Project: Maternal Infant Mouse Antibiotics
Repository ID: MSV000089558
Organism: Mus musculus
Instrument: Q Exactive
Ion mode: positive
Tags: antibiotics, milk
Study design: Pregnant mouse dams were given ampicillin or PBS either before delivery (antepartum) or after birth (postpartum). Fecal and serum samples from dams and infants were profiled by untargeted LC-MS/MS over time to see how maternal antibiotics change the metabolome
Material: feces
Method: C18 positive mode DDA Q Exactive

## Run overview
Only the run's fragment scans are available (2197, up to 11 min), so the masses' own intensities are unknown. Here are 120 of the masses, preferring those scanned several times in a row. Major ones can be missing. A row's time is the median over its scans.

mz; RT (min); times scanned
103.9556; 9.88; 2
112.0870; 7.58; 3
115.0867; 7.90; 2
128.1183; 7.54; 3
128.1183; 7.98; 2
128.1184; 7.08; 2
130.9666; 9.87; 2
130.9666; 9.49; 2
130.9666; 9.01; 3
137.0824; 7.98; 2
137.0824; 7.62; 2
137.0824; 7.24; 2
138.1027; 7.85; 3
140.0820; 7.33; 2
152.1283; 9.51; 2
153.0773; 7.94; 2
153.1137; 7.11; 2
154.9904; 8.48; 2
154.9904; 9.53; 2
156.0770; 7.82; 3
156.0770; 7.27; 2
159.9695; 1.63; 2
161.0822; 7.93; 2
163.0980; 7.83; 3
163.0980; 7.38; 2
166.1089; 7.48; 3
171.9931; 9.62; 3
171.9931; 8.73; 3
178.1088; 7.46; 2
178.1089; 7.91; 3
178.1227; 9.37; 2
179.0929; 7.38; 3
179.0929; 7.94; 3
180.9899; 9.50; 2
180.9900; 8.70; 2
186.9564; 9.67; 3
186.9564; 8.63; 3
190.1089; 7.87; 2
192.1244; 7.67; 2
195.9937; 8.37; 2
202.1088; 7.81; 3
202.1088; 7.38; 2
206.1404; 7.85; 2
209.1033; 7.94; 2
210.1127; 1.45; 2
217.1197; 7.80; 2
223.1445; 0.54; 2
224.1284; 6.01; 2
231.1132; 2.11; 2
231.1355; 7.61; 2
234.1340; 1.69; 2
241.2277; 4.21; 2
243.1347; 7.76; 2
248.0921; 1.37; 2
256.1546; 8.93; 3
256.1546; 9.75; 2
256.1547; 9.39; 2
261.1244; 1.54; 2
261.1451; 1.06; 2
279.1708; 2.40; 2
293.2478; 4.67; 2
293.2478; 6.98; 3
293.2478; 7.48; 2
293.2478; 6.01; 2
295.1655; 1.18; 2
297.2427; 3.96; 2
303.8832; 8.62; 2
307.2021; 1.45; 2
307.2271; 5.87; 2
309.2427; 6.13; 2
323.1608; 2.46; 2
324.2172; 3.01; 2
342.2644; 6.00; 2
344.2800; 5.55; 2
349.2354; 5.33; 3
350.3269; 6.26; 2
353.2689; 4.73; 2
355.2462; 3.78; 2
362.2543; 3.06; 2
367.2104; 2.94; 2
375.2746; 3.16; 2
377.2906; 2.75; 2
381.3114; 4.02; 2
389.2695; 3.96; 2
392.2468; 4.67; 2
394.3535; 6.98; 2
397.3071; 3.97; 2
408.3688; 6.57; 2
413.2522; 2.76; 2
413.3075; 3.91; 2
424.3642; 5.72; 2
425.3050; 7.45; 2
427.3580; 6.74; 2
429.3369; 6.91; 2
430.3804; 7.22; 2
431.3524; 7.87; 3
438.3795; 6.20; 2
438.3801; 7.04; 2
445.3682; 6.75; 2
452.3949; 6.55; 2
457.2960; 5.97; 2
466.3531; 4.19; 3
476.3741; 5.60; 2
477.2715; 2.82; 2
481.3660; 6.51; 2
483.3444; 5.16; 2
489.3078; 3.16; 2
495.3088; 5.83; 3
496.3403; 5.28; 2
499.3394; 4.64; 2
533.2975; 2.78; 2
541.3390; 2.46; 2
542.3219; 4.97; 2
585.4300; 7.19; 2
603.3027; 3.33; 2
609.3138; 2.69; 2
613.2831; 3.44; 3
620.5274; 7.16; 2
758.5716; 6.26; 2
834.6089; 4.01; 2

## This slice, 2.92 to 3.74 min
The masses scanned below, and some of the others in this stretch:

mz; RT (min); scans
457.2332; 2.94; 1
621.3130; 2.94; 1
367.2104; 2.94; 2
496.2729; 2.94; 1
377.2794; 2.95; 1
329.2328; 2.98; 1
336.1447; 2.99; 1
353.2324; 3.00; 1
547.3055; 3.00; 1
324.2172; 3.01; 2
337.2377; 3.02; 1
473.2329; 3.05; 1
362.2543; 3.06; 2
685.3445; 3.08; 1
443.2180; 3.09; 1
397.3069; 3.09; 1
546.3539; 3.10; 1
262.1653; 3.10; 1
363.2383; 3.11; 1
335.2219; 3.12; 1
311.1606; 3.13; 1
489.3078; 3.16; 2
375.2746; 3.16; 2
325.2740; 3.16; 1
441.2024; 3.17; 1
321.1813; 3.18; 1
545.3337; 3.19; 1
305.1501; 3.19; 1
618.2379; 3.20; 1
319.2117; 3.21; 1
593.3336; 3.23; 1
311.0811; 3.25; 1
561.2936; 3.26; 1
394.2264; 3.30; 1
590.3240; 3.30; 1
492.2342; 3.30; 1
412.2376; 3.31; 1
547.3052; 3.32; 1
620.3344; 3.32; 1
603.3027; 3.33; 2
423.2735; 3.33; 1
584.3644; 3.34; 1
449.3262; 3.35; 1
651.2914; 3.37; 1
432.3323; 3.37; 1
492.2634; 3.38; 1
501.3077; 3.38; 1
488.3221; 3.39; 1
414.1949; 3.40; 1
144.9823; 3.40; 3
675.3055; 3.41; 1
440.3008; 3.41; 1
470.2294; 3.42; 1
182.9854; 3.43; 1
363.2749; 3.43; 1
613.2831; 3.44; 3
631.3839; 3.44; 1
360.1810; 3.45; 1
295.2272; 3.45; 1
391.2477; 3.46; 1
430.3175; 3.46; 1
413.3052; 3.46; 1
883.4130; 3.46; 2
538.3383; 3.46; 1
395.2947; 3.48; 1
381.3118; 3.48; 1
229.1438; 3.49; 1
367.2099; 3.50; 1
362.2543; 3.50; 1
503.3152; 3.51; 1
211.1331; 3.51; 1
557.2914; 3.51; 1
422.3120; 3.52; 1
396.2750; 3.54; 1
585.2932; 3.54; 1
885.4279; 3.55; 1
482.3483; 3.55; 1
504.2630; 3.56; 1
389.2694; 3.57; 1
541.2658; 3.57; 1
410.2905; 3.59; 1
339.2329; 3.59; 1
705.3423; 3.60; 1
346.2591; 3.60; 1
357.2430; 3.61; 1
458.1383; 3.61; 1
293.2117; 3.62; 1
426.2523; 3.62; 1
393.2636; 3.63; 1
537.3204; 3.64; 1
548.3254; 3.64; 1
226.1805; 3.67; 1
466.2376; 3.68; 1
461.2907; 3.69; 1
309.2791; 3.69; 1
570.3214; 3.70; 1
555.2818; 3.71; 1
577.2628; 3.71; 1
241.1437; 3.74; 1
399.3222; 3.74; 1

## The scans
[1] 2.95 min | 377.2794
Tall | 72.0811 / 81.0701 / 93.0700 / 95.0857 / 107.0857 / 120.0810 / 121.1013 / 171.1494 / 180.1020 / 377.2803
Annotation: Best ion formula, uncertain: C22H37N2O3+. This ion alone may not settle the call.
Annotated peaks: 72.0811 C4H10N+; 81.0701 C6H9+; 93.0700 C7H9+; 95.0857 C7H11+; 107.0857 C8H11+; 120.0810 C8H10N+; 171.1494 C9H19N2O+; 180.1020 C10H14NO2+ (loss of C12H23NO); 377.2803 precursor

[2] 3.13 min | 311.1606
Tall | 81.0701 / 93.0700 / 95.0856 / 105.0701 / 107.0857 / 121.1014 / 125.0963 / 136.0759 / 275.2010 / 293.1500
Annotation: Best ion formula, uncertain: C15H23N2O5+. This scan alone may not settle the call.
Annotated peaks: 81.0701 C6H9+; 93.0700 C7H9+; 95.0856 C7H11+; 105.0701 C8H9+; 107.0857 C8H11+; 125.0963 C8H13O+ (loss of C7H10N2O4); 136.0759 C8H10NO+ (loss of C7H13NO4); 293.1500 C15H21N2O4+ (loss of H2O)

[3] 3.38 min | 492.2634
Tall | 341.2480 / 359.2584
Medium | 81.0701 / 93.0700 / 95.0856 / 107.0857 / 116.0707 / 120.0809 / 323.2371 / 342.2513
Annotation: Likely formula C23H38O8S ([M+NH4]+, ion C23H42NO8S+).

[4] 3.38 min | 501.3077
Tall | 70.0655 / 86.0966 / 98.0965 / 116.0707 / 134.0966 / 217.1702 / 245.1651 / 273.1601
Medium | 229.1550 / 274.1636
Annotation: Likely formula C27H40N4O5 ([M+H]+, ion C27H41N4O5+).
Annotated peaks: 70.0655 C4H8N+; 86.0966 C5H12N+; 98.0965 C6H12N+; 116.0707 C5H10NO2+; 134.0966 C9H12N+; 217.1702 C14H21N2+; 229.1550 C11H21N2O3+; 245.1651 C15H21N2O+; 273.1601 C16H21N2O2+

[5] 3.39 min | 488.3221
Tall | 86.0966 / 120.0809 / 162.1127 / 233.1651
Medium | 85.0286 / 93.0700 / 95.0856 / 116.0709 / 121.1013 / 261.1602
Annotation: Best ion formula, uncertain: C25H46NO8+.
Annotated peaks: 85.0286 C4H5O2+; 86.0966 C5H12N+; 93.0700 C7H9+; 95.0856 C7H11+; 116.0709 C5H10NO2+; 120.0809 C8H10N+; 162.1127 C7H16NO3+

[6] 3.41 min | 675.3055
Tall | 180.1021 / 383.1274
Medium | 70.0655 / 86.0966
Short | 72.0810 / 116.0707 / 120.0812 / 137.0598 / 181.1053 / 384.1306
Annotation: Ranked ion formulas (unconfirmed): C37H47N4O4S2+, score 0.11. Fragments with one fitting formula: 120.0812 C8H10N+, 116.0707 C5H10NO2+, 86.0966 C5H12N+, 72.0810 C4H10N+, 70.0655 C4H8N+.

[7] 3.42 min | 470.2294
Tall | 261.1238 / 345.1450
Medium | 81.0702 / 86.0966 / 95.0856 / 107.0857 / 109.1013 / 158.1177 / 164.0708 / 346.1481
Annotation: Best ion formula, uncertain: C25H32N3O6+.
Candidates for C25H31N3O6 [M+H]+, with the chance of each: CC12CCC(=NOc3ccc([N+](=O)[O-])cc3[N+](=O)[O-])C=C1CCC1C2CCC2(C)C(O)CCC12, p=0.19; something else, p=0.81
Annotated peaks: 81.0702 C6H9+; 86.0966 C5H12N+; 95.0856 C7H11+; 107.0857 C8H11+; 109.1013 C8H13+; 158.1177 C8H16NO2+; 164.0708 C9H10NO2+; 261.1238 C14H17N2O3+; 345.1450 C18H21N2O5+ (loss of C7H11NO)

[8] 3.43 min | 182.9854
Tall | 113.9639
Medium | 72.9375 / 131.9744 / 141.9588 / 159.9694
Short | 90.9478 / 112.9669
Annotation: Reads as inorganic or metal-containing ion.

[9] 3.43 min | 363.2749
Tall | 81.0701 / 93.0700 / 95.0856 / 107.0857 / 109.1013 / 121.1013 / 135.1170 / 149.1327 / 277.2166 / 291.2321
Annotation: Fragments with one fitting formula: 149.1327 C11H17+, 135.1170 C10H15+, 109.1013 C8H13+, 107.0857 C8H11+, 95.0856 C7H11+, 93.0700 C7H9+, 81.0701 C6H9+.

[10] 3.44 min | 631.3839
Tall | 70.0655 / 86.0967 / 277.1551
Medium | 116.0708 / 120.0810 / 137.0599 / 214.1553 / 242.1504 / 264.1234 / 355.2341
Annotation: Fragments with one fitting formula: 137.0599 C8H9O2+, 120.0810 C8H10N+, 116.0708 C5H10NO2+, 86.0967 C5H12N+, 70.0655 C4H8N+.

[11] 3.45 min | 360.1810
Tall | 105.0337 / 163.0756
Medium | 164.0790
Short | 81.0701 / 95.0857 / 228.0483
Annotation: [M+NH4]+ of C20H22O5; best candidate, uncertain: Di(propylene glycol) dibenzoate, CC(COCC(C)OC(=O)c1ccccc1)OC(=O)c1ccccc1. Likely class: Benzene and substituted derivatives.
Candidates for C20H22O5 [M+NH4]+, with the chance of each: Di(propylene glycol) dibenzoate, CC(COCC(C)OC(=O)c1ccccc1)OC(=O)c1ccccc1, p=0.60; 2-(2-benzoyloxypropoxy)propyl benzoate, CC(COC(=O)c1ccccc1)OCC(C)OC(=O)c1ccccc1, p=0.14; 2-(1-benzoyloxypropan-2-yloxy)propyl benzoate, CC(COC(=O)c1ccccc1)OC(C)COC(=O)c1ccccc1, p=0.06; 3-(3-benzoyloxypropoxy)propyl benzoate, O=C(OCCCOCCCOC(=O)c1ccccc1)c1ccccc1, p=0.04; something else, p=0.16
Annotated peaks: 81.0701 C6H9+; 95.0857 C7H11+; 105.0337 C7H5O+; 163.0756 C10H11O2+ (loss of C10H15NO3)

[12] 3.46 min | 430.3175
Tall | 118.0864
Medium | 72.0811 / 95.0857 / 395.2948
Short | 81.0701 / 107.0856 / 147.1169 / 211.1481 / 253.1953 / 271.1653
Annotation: Ranked ion formulas (unconfirmed): C23H44NO6+, score 0.16. Fragments with one fitting formula: 147.1169 C11H15+, 118.0864 C5H12NO2+, 107.0856 C8H11+, 95.0857 C7H11+, 81.0701 C6H9+, 72.0811 C4H10N+.

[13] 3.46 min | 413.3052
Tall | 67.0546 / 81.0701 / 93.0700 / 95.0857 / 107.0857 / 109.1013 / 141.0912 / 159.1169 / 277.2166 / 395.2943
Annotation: Losses from the precursor: H2O to 395.2943. Fragments with one fitting formula: 159.1169 C12H15+, 141.0912 C8H13O2+, 109.1013 C8H13+, 107.0857 C8H11+, 95.0857 C7H11+, 93.0700 C7H9+, 81.0701 C6H9+, 67.0546 C5H7+.

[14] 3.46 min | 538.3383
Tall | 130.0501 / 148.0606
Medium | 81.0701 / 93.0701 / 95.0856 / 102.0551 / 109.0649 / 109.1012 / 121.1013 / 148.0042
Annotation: Tentatively Glu-CA, CC(CCC(=O)NC(CCC(=O)O)C(=O)O)C1CCC2C3C(O)CC4CC(O)CCC4(C)C3CC(O)C12C or a related isomer (C29H47NO8, [M+H]+). Likely class: Steroids and steroid derivatives.
Annotated peaks: 81.0701 C6H9+; 93.0701 C7H9+; 95.0856 C7H11+; 102.0551 C4H8NO2+; 109.0649 C7H9O+; 109.1012 C8H13+; 130.0501 C5H8NO3+; 148.0606 C5H10NO4+

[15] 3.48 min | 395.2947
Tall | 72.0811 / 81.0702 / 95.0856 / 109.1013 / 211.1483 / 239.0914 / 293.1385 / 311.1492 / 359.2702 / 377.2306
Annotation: Fragments with one fitting formula: 109.1013 C8H13+, 95.0856 C7H11+, 81.0702 C6H9+, 72.0811 C4H10N+.

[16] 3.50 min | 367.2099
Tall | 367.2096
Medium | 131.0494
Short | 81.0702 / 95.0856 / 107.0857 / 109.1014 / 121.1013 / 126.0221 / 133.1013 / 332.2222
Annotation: Best ion formula, uncertain: C18H32NaO6+.
Annotated peaks: 81.0702 C6H9+; 95.0856 C7H11+; 107.0857 C8H11+; 109.1014 C8H13+; 131.0494 C9H7O+; 133.1013 C10H13+; 367.2096 precursor

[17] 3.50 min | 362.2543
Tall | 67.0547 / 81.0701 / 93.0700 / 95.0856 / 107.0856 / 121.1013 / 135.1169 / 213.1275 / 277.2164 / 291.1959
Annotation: Likely formula C18H32O6 ([M+NH4]+, ion C18H36NO6+).
Candidates for C18H32O6 [M+NH4]+, with the chance of each: FA 18:2+4O, CCC(O)C1CC(O)C(C=CC(O)CCCCCCCC(=O)O)O1, p=0.05; delta10-13-PhytoF, CCC1OC(C(O)C=CC(O)CCCCCCCC(=O)O)CC1O, p=0.05; delta14-10-PhytoF, CCC(O)C=CC1OC(C(O)CCCCCCCC(=O)O)CC1O, p=0.03; something else, p=0.87
Annotated peaks: 67.0547 C5H7+; 81.0701 C6H9+; 93.0700 C7H9+; 95.0856 C7H11+; 107.0856 C8H11+; 135.1169 C10H15+; 291.1959 C18H27O3+

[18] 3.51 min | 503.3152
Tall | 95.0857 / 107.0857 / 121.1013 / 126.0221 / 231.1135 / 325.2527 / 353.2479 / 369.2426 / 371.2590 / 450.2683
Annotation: Best ion formula, uncertain: C25H47N2O6S+. Likely class: Steroids and steroid derivatives.
Annotated peaks: 95.0857 C7H11+; 107.0857 C8H11+; 126.0221 C2H8NO3S+; 231.1135 C13H15N2O2+; 325.2527 C23H33O+; 371.2590 C24H35O3+; 450.2683 C25H40NO4S+ (loss of 2 H2O + NH3)

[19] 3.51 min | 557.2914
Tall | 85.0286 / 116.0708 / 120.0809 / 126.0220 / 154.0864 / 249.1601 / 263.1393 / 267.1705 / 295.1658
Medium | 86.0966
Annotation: Ranked ion formulas (unconfirmed): C23H45N2O13+, score 0.22. Fragments with one fitting formula: 154.0864 C8H12NO2+, 120.0809 C8H10N+, 116.0708 C5H10NO2+, 86.0966 C5H12N+, 85.0286 C4H5O2+.

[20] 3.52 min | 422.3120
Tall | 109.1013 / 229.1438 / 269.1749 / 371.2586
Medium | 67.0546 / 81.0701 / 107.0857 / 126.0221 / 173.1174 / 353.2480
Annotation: Tentatively the lipid MG 18:1;O3 (C21H40O7, [M+NH4]+).
Annotated peaks: 67.0546 C5H7+; 81.0701 C6H9+; 107.0857 C8H11+; 109.1013 C8H13+; 173.1174 C9H17O3+; 229.1438 C12H21O4+

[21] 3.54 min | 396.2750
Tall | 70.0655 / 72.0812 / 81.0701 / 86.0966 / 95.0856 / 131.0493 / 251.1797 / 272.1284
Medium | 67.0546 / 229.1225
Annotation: The ion is C22H38NO5+.
Annotated peaks: 67.0546 C5H7+; 81.0701 C6H9+; 95.0856 C7H11+; 131.0493 C9H7O+; 251.1797 C19H23+

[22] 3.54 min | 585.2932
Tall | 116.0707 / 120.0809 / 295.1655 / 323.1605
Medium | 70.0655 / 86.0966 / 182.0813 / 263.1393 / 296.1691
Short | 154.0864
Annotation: Likely formula C30H40N4O8 ([M+H]+, ion C30H41N4O8+). Likely class: Carboxylic acids and derivatives.
Annotated peaks: 70.0655 C4H8N+; 86.0966 C5H12N+; 116.0707 C5H10NO2+; 120.0809 C8H10N+; 154.0864 C8H12NO2+; 182.0813 C9H12NO3+; 263.1393 C14H19N2O3+; 295.1655 C15H23N2O4+; 323.1605 C16H23N2O5+

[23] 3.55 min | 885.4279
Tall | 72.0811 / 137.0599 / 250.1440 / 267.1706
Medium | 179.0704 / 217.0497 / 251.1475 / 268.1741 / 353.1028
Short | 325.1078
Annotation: Fragments with one fitting formula: 137.0599 C8H9O2+, 72.0811 C4H10N+.

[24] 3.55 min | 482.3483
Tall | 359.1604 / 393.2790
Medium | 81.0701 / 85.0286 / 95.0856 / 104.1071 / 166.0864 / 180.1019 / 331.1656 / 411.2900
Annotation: Best ion formula, uncertain: C27H48NO6+.
Annotated peaks: 81.0701 C6H9+; 85.0286 C4H5O2+; 95.0856 C7H11+; 166.0864 C9H12NO2+; 180.1019 C10H14NO2+; 393.2790 C27H37O2+; 411.2900 C27H39O3+

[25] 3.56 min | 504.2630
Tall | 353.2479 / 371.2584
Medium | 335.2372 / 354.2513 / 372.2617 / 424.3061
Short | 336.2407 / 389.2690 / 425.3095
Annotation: Likely formula C24H38O8S ([M+NH4]+, ion C24H42NO8S+).

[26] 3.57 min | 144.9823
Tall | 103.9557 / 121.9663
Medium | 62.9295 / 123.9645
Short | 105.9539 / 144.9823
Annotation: Reads as inorganic or metal-containing ion.

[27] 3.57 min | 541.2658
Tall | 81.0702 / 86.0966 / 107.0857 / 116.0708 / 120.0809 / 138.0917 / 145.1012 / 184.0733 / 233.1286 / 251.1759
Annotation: Ranked ion formulas (unconfirmed): C28H37N4O7+, score 0.17. Fragments with one fitting formula: 145.1012 C11H13+, 138.0917 C8H12NO+, 120.0809 C8H10N+, 116.0708 C5H10NO2+, 107.0857 C8H11+, 86.0966 C5H12N+, 81.0702 C6H9+.

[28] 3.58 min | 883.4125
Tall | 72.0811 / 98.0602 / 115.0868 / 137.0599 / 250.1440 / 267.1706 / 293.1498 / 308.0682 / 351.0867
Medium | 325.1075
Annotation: Fragments with one fitting formula: 137.0599 C8H9O2+, 115.0868 C5H11N2O+, 98.0602 C5H8NO+, 72.0811 C4H10N+.

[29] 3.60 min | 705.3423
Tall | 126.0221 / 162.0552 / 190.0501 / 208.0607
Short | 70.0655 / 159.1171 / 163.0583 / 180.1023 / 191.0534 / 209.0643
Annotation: Ranked ion formulas (unconfirmed): C36H53N2O10S+, score 0.11.

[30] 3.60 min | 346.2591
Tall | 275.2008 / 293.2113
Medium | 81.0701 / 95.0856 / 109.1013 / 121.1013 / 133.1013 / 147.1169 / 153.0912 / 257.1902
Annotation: Tentatively the lipid FA 18:2;O3 (C18H32O5, [M+NH4]+).
Annotated peaks: 81.0701 C6H9+; 95.0856 C7H11+; 109.1013 C8H13+; 133.1013 C10H13+; 147.1169 C11H15+; 153.0912 C9H13O2+; 257.1902 C18H25O+; 275.2008 C18H27O2+; 293.2113 C18H29O3+ (loss of 2 H2O + NH3)

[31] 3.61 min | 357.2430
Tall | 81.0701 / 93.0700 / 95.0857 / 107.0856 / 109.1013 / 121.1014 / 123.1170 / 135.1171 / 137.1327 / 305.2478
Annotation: Best ion formula, uncertain: C20H34FO4+.
Annotated peaks: 81.0701 C6H9+; 93.0700 C7H9+; 95.0857 C7H11+; 107.0856 C8H11+; 109.1013 C8H13+; 123.1170 C9H15+; 135.1171 C10H15+; 137.1327 C10H17+; 305.2478 C20H33O2+ (loss of HFO2)

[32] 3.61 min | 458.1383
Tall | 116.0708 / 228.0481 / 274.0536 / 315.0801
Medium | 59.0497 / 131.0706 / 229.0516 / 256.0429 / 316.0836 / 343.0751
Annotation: Best ion formula, uncertain: C22H24N3O6S+. This ion alone may not settle the call.
Annotated peaks: 59.0497 C3H7O+; 116.0708 C5H10NO2+; 131.0706 C6H11O3+; 228.0481 C13H10NOS+; 256.0429 C14H10NO2S+; 274.0536 C14H12NO3S+ (loss of C8H12N2O3); 315.0801 C16H15N2O3S+ (loss of C6H9NO3); 343.0751 C17H15N2O4S+ (loss of C5H9NO2)

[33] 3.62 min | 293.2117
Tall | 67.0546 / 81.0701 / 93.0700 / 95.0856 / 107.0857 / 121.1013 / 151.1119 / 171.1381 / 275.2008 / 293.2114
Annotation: Elutes with scan 30, and the two masses fit one molecule, C18H32O5, as [M+NH4]+ there and [M+H-2H2O]+ here. That would make the ion C18H29O3+.
Annotated peaks: 67.0546 C5H7+; 81.0701 C6H9+; 93.0700 C7H9+; 95.0856 C7H11+ (loss of C11H18O3); 107.0857 C8H11+ (loss of C10H18O3); 151.1119 C10H15O+ (loss of C8H14O2); 171.1381 C10H19O2+ (loss of C8H10O); 275.2008 C18H27O2+ (loss of H2O); 293.2114 precursor

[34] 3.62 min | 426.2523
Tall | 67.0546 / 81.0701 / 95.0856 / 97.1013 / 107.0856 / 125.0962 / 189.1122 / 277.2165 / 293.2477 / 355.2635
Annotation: Fragments with one fitting formula: 125.0962 C8H13O+, 107.0856 C8H11+, 97.1013 C7H13+, 95.0856 C7H11+, 81.0701 C6H9+, 67.0546 C5H7+.

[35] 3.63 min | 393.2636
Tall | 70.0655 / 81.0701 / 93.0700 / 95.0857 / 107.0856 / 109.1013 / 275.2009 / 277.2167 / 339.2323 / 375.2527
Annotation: Losses from the precursor: H2O to 375.2527, 3 H2O to 339.2323. Fragments with one fitting formula: 109.1013 C8H13+, 107.0856 C8H11+, 95.0857 C7H11+, 93.0700 C7H9+, 81.0701 C6H9+, 70.0655 C4H8N+.

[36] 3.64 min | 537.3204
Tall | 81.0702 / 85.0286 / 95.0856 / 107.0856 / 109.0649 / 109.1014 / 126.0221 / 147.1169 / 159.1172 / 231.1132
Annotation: Likely formula C25H48N2O8S ([M+H]+, ion C25H49N2O8S+). Likely class: Fatty Acyls. This scan alone may not settle the call.
Candidates for C25H48N2O8S [M+H]+, with the chance of each: C[N+](C)(C)CC(CC(=O)[O-])OC(=O)CCCCCCCCCCCCCCC(=O)NCCS(=O)(=O)O (in silico), p=0.19; something else, p=0.81
Annotated peaks: 81.0702 C6H9+; 85.0286 C4H5O2+; 95.0856 C7H11+; 107.0856 C8H11+; 109.0649 C7H9O+; 109.1014 C8H13+; 126.0221 C2H8NO3S+; 147.1169 C11H15+; 159.1172 C12H15+; 231.1132 C13H15N2O2+

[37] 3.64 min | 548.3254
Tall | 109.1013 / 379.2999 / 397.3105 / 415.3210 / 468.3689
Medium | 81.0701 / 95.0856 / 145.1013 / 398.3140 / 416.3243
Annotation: The ion is C27H50NO8S+.

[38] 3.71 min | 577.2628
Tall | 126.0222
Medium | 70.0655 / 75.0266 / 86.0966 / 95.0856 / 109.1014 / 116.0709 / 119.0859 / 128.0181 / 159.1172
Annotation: Likely formula C29H38N4O7 ([M+Na]+, ion C29H38N4NaO7+). This ion alone may not settle the call.
Annotated peaks: 70.0655 C4H8N+; 86.0966 C5H12N+; 95.0856 C7H11+; 109.1014 C8H13+; 116.0709 C5H10NO2+; 119.0859 C9H11+; 159.1172 C12H15+

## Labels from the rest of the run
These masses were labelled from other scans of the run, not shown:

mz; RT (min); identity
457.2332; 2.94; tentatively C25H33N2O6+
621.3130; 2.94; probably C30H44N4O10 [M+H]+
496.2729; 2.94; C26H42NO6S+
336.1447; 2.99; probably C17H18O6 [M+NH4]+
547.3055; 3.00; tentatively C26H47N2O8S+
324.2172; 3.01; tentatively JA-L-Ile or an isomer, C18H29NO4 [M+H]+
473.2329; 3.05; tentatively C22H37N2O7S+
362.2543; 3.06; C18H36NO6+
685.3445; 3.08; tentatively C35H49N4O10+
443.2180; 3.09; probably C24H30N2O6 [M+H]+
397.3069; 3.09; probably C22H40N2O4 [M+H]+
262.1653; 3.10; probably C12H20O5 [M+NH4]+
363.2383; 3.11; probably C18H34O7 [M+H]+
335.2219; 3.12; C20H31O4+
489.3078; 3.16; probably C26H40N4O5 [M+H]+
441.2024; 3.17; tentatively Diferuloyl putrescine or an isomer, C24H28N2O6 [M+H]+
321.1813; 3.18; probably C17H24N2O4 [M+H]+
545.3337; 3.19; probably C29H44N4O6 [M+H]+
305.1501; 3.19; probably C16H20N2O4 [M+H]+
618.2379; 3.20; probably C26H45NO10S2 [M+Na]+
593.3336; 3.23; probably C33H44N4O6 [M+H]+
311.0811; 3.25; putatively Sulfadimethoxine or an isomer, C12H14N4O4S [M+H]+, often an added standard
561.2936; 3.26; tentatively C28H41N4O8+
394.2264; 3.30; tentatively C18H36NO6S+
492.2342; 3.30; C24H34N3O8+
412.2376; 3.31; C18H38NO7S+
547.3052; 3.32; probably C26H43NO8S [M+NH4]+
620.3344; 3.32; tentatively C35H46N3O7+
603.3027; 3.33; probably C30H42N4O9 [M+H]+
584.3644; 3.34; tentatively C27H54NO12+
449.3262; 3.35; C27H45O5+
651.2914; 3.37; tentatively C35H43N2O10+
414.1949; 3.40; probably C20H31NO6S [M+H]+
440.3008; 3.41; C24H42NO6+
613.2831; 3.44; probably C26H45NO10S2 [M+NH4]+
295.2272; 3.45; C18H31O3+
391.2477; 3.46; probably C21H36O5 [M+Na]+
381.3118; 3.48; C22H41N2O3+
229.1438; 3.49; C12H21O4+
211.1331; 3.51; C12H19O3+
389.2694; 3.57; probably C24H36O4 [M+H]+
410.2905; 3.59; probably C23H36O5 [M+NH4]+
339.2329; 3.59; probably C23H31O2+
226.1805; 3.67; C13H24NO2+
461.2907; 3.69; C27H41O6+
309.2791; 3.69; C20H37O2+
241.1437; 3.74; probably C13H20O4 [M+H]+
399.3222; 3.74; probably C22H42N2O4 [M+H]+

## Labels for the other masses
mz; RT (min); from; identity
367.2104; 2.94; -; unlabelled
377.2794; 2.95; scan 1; tentatively C22H37N2O3+
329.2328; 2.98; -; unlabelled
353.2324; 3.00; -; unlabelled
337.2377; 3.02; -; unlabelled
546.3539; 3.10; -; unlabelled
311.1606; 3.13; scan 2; tentatively C15H23N2O5+
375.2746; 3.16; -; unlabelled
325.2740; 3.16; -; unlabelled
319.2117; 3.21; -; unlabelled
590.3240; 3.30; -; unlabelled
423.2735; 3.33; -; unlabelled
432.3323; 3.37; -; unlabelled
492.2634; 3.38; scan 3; probably C23H38O8S [M+NH4]+
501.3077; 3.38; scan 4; probably C27H40N4O5 [M+H]+
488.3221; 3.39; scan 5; tentatively C25H46NO8+
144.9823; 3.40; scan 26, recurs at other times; probably an inorganic or metal-containing ion (perhaps background, or a peak's tail)
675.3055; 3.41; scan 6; unlabelled
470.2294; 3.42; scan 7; tentatively C25H32N3O6+
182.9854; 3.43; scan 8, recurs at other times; probably an inorganic or metal-containing ion (perhaps background, or a peak's tail)
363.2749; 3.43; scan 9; unlabelled
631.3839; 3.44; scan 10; unlabelled
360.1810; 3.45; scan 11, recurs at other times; tentatively Di(propylene glycol) dibenzoate, C20H22O5 [M+NH4]+, usually a lab contaminant (perhaps background, or a peak's tail)
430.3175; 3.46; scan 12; unlabelled
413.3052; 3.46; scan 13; unlabelled
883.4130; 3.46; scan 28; unlabelled
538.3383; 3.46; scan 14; tentatively Glu-CA or an isomer, C29H47NO8 [M+H]+
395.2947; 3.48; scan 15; unlabelled
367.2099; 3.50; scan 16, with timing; probably [M+Na]+ of the molecule that gives 362.2543 (C18H32O6)
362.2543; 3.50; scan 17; probably C18H32O6 [M+NH4]+
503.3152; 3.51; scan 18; tentatively C25H47N2O6S+
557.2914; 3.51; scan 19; unlabelled
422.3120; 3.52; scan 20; tentatively MG 18:1;O3, C21H40O7 [M+NH4]+
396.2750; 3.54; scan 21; C22H38NO5+
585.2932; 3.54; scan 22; probably C30H40N4O8 [M+H]+
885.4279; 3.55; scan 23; unlabelled
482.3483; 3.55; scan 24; tentatively C27H48NO6+
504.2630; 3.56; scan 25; probably C24H38O8S [M+NH4]+
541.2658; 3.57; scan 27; unlabelled
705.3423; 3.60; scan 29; unlabelled
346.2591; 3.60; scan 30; tentatively FA 18:2;O3, C18H32O5 [M+NH4]+
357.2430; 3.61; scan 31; tentatively C20H34FO4+
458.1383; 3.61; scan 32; tentatively C22H24N3O6S+
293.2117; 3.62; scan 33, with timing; probably [M+H-2H2O]+ of the molecule that gives 346.2591 (tentatively FA 18:2;O3)
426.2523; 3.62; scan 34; unlabelled
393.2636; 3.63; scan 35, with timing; probably [M+H]+ of the molecule that gives 410.2905 (C23H36O5)
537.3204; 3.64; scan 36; probably C25H48N2O8S [M+H]+
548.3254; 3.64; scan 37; probably C27H50NO8S+
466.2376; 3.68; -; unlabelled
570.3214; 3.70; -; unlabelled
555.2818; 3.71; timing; probably [M+H]+ of the molecule that gives 577.2628 (C29H38N4O7)
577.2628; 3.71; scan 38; probably C29H38N4O7 [M+Na]+

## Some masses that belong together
- At 3.50 min, 2 masses probably come from one molecule, C18H32O6: 362.2543 [M+NH4]+ and 367.2099 [M+Na]+.
- At 3.59 min, 2 masses probably come from one molecule, C23H36O5: 410.2905 [M+NH4]+ and 393.2636 [M+H]+.
- At 3.60 min, 2 masses probably come from one molecule, tentatively FA 18:2;O3 (C18H32O5): 346.2591 [M+NH4]+ and 293.2117 [M+H-2H2O]+.
- At 3.71 min, 2 masses probably come from one molecule, C29H38N4O7: 577.2628 [M+Na]+ and 555.2818 [M+H]+.